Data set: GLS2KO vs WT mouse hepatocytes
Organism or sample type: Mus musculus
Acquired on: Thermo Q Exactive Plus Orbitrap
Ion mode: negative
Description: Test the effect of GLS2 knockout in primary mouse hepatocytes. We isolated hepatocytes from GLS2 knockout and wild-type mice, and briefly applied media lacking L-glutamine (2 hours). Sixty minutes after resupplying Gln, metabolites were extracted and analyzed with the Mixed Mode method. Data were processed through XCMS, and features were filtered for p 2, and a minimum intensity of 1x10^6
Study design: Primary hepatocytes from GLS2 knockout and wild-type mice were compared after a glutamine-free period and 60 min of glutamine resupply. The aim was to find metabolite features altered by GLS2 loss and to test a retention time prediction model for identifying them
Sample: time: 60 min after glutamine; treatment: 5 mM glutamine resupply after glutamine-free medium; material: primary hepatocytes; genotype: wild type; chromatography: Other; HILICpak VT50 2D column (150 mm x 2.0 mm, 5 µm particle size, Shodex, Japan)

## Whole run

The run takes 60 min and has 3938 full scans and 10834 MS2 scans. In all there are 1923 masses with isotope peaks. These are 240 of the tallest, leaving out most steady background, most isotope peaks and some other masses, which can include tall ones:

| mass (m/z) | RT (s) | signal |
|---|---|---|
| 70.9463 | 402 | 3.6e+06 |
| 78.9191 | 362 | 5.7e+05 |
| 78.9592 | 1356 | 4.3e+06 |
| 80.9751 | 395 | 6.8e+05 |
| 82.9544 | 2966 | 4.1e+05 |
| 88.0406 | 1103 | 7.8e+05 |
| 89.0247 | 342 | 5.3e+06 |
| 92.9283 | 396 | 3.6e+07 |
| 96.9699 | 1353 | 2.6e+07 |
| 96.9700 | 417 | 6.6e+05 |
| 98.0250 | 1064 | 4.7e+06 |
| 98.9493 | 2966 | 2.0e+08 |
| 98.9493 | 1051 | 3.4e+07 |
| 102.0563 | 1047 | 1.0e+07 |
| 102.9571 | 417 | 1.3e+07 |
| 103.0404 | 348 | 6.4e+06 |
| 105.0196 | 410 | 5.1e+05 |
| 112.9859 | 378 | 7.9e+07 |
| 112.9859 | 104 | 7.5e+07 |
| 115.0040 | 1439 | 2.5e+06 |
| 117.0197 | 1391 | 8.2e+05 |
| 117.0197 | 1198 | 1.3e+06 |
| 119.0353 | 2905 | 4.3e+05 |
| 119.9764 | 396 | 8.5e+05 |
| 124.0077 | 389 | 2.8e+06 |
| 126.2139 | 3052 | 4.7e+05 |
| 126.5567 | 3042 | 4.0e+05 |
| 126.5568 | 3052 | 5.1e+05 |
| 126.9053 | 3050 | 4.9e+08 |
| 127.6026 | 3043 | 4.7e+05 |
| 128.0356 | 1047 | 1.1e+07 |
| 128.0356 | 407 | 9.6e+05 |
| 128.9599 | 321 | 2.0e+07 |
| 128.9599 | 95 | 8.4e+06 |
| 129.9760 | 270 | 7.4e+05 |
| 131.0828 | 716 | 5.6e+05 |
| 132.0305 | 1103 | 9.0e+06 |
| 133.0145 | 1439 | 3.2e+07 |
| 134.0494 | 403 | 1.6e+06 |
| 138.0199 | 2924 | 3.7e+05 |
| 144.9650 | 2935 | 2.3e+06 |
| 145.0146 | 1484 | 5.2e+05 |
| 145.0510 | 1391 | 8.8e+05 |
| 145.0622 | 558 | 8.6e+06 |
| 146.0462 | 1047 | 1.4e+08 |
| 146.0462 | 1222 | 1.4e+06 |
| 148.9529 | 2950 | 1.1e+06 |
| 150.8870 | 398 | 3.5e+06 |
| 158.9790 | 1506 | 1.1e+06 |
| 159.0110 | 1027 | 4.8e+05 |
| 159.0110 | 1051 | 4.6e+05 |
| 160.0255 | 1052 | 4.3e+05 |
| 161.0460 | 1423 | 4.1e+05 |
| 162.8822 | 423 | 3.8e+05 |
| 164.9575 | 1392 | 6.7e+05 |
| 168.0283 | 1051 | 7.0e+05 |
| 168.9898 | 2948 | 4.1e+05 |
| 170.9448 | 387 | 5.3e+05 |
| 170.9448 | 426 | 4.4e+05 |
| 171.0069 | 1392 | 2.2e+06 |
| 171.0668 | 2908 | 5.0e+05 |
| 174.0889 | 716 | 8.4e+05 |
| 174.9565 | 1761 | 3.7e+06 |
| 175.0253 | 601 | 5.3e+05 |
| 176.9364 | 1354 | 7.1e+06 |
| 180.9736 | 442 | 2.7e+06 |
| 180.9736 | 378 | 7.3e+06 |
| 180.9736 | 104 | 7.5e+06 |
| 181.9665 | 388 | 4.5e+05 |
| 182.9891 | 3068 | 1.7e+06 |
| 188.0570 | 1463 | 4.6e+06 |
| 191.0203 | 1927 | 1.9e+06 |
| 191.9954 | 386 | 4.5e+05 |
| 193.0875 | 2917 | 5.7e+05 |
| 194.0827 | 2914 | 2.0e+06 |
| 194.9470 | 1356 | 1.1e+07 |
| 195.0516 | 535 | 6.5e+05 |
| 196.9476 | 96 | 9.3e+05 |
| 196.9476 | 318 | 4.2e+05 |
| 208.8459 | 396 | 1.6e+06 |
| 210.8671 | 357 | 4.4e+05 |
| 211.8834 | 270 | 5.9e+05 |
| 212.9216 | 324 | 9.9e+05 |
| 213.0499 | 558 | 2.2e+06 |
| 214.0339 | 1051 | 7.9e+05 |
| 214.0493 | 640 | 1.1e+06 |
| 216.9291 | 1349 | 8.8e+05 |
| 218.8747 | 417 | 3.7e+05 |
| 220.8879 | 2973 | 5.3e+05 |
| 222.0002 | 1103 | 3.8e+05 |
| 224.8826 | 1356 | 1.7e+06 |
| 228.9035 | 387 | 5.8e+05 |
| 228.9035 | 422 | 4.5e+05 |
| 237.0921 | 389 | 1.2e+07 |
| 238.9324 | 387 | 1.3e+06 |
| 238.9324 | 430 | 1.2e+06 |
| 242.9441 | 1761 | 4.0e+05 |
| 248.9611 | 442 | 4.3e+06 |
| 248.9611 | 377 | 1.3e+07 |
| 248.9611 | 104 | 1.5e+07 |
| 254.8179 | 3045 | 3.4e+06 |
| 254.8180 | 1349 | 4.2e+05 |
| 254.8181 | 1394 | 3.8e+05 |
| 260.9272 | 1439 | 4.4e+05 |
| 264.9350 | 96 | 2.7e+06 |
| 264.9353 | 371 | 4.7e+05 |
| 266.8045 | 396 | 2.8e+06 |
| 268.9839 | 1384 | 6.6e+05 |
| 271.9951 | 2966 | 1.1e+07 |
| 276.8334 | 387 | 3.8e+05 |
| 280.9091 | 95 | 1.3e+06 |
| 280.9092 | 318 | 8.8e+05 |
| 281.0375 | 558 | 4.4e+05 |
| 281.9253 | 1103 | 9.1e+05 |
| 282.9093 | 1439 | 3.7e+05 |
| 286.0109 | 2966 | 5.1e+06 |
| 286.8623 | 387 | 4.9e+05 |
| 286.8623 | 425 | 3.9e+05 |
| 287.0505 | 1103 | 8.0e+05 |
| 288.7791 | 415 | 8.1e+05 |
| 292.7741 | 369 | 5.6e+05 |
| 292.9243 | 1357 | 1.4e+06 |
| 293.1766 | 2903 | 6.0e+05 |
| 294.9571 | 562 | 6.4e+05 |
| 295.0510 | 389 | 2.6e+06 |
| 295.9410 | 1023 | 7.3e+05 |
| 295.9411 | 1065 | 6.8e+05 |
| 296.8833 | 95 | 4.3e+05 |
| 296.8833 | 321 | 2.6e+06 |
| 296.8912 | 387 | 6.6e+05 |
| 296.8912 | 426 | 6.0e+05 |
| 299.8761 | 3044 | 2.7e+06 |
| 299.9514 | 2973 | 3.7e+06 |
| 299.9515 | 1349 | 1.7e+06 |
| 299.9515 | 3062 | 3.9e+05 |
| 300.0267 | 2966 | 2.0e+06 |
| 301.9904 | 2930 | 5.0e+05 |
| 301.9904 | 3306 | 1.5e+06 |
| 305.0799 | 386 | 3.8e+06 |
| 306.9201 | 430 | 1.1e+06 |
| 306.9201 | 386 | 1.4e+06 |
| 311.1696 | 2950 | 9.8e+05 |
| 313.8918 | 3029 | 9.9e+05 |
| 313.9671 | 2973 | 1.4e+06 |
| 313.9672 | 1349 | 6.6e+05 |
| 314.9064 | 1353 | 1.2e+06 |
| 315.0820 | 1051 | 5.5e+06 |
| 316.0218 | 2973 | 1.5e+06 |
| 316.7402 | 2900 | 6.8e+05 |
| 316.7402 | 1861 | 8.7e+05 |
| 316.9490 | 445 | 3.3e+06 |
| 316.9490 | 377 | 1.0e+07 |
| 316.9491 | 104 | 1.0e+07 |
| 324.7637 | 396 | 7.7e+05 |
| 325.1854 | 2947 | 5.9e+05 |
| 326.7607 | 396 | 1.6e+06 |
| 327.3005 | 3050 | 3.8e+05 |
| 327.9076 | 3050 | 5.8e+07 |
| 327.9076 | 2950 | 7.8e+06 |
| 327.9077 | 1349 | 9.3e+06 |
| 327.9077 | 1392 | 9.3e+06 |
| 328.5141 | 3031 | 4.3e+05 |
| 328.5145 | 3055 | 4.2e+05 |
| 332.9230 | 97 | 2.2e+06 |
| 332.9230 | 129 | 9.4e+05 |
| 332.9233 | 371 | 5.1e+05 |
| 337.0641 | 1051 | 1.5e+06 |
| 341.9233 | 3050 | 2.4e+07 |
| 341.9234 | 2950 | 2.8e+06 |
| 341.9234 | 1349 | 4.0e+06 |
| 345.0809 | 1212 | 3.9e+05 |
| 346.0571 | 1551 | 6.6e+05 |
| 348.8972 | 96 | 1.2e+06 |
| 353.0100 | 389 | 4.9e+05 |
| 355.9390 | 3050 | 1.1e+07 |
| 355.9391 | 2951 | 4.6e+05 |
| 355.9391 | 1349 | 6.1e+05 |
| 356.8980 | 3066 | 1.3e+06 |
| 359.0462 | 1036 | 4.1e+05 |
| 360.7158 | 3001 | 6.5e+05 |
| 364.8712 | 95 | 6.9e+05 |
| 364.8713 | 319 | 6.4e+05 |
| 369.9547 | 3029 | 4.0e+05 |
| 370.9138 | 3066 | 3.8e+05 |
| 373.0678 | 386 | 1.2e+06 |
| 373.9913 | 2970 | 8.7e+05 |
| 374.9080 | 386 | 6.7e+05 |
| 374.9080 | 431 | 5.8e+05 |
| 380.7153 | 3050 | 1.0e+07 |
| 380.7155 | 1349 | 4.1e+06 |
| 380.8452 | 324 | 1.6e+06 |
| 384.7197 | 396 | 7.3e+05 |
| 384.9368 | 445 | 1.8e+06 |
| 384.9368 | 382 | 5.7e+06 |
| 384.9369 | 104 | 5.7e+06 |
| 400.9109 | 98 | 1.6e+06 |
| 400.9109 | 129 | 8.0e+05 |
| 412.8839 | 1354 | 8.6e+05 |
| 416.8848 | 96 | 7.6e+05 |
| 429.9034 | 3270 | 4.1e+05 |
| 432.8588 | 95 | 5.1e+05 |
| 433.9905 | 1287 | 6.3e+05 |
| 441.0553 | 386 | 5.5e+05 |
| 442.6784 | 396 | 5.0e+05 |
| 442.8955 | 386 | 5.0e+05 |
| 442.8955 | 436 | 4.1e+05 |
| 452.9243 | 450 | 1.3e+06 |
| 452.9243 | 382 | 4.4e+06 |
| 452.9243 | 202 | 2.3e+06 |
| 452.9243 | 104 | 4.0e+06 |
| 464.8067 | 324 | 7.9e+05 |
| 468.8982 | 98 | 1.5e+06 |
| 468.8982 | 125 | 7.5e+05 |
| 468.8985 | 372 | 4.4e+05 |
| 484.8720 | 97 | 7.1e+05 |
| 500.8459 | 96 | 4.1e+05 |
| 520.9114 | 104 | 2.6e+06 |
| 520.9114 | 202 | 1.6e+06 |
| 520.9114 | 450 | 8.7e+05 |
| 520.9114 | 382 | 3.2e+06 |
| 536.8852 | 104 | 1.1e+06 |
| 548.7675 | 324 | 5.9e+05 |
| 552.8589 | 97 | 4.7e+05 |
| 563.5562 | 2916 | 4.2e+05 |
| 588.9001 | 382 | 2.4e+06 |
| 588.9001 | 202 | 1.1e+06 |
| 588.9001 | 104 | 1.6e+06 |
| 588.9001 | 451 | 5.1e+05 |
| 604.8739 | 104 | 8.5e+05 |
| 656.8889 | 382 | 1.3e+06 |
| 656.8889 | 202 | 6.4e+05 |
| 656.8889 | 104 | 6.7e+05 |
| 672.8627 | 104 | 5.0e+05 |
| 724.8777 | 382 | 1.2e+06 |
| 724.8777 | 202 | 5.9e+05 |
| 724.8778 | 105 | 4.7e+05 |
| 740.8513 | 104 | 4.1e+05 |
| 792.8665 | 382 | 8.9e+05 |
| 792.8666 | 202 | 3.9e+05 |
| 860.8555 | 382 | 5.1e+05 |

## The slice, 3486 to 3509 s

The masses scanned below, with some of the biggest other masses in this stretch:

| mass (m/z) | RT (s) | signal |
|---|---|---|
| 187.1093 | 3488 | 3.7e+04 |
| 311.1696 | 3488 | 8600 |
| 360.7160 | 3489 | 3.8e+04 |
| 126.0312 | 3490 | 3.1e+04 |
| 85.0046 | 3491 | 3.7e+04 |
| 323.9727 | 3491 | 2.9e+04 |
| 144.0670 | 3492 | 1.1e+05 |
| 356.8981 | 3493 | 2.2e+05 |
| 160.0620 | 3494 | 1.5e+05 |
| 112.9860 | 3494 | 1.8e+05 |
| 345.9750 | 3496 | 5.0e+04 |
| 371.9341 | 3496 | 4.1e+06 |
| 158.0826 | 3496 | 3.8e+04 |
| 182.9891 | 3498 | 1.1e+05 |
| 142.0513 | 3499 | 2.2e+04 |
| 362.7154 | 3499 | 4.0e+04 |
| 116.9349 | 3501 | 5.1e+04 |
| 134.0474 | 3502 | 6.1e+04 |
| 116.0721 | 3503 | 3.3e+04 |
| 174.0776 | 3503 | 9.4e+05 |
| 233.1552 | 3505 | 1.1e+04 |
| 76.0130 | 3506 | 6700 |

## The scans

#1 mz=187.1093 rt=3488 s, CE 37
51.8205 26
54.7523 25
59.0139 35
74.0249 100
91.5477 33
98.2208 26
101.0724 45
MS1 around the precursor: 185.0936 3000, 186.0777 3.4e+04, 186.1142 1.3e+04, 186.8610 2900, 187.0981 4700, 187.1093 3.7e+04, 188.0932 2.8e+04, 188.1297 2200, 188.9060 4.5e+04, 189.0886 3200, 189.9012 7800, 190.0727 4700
C8H15N2O3-; most likely C8H16N2O3 as [M-H]-. No structure assigned. Confidence 0.98. Likely class: Carboxylic acids and derivatives.
Peak formulas, by exact mass: 59.0139 C2H3O2- (C6H12N2O lost); 74.0249 C2H4NO2- (C6H11NO lost); 101.0724 C4H9N2O- (C4H6O2 lost)

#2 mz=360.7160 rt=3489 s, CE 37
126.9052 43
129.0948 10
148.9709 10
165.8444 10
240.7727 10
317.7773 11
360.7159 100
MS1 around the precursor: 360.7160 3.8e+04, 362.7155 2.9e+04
Likely inorganic or metal-containing ion. Confidence 0.65.

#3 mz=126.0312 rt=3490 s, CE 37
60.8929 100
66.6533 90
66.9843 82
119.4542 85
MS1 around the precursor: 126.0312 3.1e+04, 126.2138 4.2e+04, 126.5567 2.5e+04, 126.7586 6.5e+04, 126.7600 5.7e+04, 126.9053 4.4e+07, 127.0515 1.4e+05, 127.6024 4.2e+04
Tentative composition C4H4N3O2-. A better scan would help confirm this. Much of the strong signal is not assigned to this ion. The spectrum may be mixed.

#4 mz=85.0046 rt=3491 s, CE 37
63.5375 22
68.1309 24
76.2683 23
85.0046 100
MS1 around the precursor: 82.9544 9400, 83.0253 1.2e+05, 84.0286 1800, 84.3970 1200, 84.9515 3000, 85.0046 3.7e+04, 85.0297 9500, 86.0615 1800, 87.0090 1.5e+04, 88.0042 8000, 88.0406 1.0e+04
Composition C2HN2O2-; not identified further. A better scan would help confirm this.

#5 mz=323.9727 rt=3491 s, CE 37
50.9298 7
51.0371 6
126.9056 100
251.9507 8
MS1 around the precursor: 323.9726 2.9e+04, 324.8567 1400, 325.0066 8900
Likely inorganic or metal-containing ion. Confidence 0.65.

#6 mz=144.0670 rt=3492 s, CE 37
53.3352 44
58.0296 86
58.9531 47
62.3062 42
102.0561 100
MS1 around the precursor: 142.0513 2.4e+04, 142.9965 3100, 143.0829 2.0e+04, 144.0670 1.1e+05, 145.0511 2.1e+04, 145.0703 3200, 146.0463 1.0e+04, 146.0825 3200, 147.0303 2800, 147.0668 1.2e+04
[M-H]- of C6H11NO3; a weak lead is 4-acetamidobutanoate, CC(=O)NCCCC(=O)O or something close to it. Confidence 0.53. Likely class: Carboxylic acids and derivatives.
Peak formulas, by exact mass: 58.0296 C2H4NO- (C4H6O2 lost); 102.0561 C4H8NO2- (C2H2O lost)
Structure candidates for C6H11NO3 [M-H]-, most likely first: 4-acetamidobutanoate, CC(=O)NCCCC(=O)O (43%); 2-acetamidobutanoic acid, CCC(NC(C)=O)C(=O)O (16%); other (41%)

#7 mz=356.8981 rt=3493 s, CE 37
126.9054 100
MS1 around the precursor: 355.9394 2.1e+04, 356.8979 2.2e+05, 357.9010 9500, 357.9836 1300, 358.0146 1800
Likely inorganic or metal-containing ion. Confidence 0.65.

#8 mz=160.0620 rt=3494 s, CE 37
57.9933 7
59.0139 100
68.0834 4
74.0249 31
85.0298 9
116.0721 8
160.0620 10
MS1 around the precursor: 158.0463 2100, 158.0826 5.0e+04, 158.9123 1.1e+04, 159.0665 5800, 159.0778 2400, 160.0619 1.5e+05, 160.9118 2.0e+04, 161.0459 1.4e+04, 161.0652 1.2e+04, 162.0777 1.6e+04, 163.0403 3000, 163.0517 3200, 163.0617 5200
C6H10NO4-; most likely C6H11NO4 as [M-H]-. No structure assigned. Confidence 0.98.
Peak formulas, by exact mass: 57.9933 CNO2- (C5H10O2 lost); 59.0139 C2H3O2- (C4H7NO2 lost); 74.0249 C2H4NO2- (C4H6O2 lost); 85.0298 C4H5O2- (C2H5NO2 lost); 116.0721 C5H10NO2- (CO2 lost); 160.0620 C6H10NO4- precursor
Structure candidates for C6H11NO4 [M-H]-, most likely first: 4-[acetyl(hydroxy)amino]butanoic acid, CC(=O)N(O)CCCC(=O)O (26%); other (74%)

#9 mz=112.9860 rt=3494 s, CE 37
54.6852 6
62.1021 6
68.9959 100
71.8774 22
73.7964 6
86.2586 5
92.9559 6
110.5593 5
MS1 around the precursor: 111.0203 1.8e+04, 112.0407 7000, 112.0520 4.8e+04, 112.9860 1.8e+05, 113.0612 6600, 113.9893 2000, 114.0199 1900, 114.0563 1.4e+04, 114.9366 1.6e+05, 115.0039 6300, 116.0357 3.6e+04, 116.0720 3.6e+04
Tentatively Trifluoroacetic acid, O=C(O)C(F)(F)F (C2HF3O2, [M-H]-). Confidence 0.51. Likely class: Carboxylic acids and derivatives.
Peak formulas, by exact mass: 68.9959 CF3- (CO2 lost)
Structure candidates for C2HF3O2 [M-H]-, most likely first: Trifluoroacetic acid, O=C(O)C(F)(F)F (51%); 2,2-difluoro-2-hydroxyacetyl fluoride, O=C(F)C(O)(F)F (12%); 3,3,4-trifluorodioxetane, FC1OOC1(F)F (4%); other (33%)

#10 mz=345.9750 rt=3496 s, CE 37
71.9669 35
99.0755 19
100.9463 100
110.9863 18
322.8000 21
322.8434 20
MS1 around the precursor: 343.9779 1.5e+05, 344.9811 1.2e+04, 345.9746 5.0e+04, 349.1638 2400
Likely inorganic or metal-containing ion. Confidence 0.65.

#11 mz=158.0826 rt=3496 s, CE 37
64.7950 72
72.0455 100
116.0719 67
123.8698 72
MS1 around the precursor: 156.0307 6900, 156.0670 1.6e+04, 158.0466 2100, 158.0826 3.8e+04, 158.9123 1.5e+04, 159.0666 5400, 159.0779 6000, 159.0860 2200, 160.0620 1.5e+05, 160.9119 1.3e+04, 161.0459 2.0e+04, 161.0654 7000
C7H12NO3-; most likely C7H13NO3 as [M-H]-. No structure assigned. Confidence 0.90.
Peak formulas, by exact mass: 72.0455 C3H6NO- (C4H6O2 lost); 116.0719 C5H10NO2- (C2H2O lost)

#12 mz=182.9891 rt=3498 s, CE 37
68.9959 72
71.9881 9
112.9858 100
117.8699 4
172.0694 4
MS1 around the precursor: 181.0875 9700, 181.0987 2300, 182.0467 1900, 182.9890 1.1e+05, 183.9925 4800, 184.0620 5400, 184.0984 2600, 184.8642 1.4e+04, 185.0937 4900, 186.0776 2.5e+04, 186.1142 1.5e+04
Tentative composition C3HF6O2-. Confidence 0.78.
Peak formulas, by exact mass: 68.9959 CF3- (C2HF3O2 lost); 112.9858 C2F3O2- (CHF3 lost)

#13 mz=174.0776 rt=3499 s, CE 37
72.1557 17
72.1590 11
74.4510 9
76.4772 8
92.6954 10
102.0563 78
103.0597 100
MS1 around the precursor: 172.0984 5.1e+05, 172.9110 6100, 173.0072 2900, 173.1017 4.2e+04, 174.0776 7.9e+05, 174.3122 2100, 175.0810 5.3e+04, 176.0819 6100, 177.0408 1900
C7H12NO4-; most likely C7H13NO4 as [M-H]-. No structure assigned. Much of the strong signal is not assigned to this ion.

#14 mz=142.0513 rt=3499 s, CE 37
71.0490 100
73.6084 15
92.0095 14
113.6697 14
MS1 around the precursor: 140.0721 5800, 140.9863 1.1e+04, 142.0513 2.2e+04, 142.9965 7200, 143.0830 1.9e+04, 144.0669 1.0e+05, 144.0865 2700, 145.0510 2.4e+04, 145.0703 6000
Tentative composition C6H8NO3-. This ion alone may not settle the call.

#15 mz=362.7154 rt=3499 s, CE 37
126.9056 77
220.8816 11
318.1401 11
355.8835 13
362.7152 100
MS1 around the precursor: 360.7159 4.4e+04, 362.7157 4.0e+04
Likely inorganic or metal-containing ion. Confidence 0.65.

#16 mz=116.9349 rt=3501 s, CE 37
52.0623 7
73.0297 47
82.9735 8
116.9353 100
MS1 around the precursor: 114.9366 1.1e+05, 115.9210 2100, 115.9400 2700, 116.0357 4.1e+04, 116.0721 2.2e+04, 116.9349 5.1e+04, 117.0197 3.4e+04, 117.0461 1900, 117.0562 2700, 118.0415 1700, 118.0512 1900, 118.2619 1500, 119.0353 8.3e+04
Tentative composition C3H2Br-.

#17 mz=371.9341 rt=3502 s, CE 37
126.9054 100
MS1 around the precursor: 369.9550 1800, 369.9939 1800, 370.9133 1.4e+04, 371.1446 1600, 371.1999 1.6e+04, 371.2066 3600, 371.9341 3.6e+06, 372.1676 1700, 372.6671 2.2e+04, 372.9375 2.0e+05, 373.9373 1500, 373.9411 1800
Likely inorganic or metal-containing ion. Confidence 0.65.

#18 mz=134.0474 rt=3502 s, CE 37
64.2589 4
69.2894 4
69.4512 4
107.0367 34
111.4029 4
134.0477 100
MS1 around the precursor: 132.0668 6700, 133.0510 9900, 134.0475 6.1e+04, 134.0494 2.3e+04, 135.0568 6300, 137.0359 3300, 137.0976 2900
Composition C5H4N5-; not identified further. A better scan would help confirm this. Confidence 0.98.
Peak formulas, by exact mass: 107.0367 C4H3N4- (HCN lost); 134.0477 C5H4N5- precursor

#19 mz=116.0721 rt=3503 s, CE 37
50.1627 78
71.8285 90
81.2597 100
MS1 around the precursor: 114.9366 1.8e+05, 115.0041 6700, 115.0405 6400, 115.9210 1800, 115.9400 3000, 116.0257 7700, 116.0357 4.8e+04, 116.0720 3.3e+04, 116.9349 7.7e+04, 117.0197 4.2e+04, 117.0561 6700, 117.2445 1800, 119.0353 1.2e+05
Composition C5H10NO2-; not identified further. A better scan would help confirm this. Much of the strong signal is not assigned to this ion. The spectrum may be mixed.

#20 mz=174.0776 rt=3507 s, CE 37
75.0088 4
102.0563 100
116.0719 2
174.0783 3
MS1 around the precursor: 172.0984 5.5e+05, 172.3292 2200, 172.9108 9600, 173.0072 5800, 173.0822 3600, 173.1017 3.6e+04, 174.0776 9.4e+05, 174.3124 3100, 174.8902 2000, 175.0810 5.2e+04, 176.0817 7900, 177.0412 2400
C7H12NO4-; most likely C7H13NO4 as [M-H]-. No structure assigned. Confidence 0.98. Likely class: Carboxylic acids and derivatives.
Peak formulas, by exact mass: 102.0563 C4H8NO2- (C3H4O2 lost); 174.0783 C7H12NO4- precursor

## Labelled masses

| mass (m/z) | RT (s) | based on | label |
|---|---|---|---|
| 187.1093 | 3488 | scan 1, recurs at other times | probably C8H16N2O3 [M-H]- (perhaps background, or a peak's tail) |
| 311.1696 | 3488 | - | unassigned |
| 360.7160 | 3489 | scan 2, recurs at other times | probably an inorganic or metal-containing ion (perhaps background, or a peak's tail) |
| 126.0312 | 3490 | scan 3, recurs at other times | tentatively C4H4N3O2- (the spectrum may be mixed) (perhaps background, or a peak's tail) |
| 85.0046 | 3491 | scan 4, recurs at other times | probably C2HN2O2- (perhaps background, or a peak's tail) |
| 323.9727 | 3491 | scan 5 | probably an inorganic or metal-containing ion |
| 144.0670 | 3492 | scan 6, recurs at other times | tentatively 4-acetamidobutanoate or an isomer, C6H11NO3 [M-H]- (perhaps background, or a peak's tail) |
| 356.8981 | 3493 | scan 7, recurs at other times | probably an inorganic or metal-containing ion (perhaps background, or a peak's tail) |
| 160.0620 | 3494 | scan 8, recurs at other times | probably C6H11NO4 [M-H]- (perhaps background, or a peak's tail) |
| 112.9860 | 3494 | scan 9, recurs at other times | tentatively Trifluoroacetic acid, C2HF3O2 [M-H]-, usually a lab contaminant (perhaps background, or a peak's tail) |
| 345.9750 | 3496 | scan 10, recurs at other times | probably an inorganic or metal-containing ion (perhaps background, or a peak's tail) |
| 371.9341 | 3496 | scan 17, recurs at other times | probably an inorganic or metal-containing ion (perhaps background, or a peak's tail) |
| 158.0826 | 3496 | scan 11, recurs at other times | probably C7H13NO3 [M-H]- (perhaps background, or a peak's tail) |
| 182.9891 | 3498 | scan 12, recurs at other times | tentatively C3HF6O2- (perhaps background, or a peak's tail) |
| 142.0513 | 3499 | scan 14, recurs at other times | tentatively C6H8NO3- (perhaps background, or a peak's tail) |
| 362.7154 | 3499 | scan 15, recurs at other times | probably an inorganic or metal-containing ion (perhaps background, or a peak's tail) |
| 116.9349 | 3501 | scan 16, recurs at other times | tentatively C3H2Br- (perhaps background, or a peak's tail) |
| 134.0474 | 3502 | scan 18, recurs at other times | probably C5H4N5- (perhaps background, or a peak's tail) |
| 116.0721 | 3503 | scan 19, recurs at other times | probably C5H10NO2- (the spectrum may be mixed) (perhaps background, or a peak's tail) |
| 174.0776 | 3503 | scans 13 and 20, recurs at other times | probably C7H13NO4 [M-H]- (the spectrum may be mixed) (perhaps background, or a peak's tail) |
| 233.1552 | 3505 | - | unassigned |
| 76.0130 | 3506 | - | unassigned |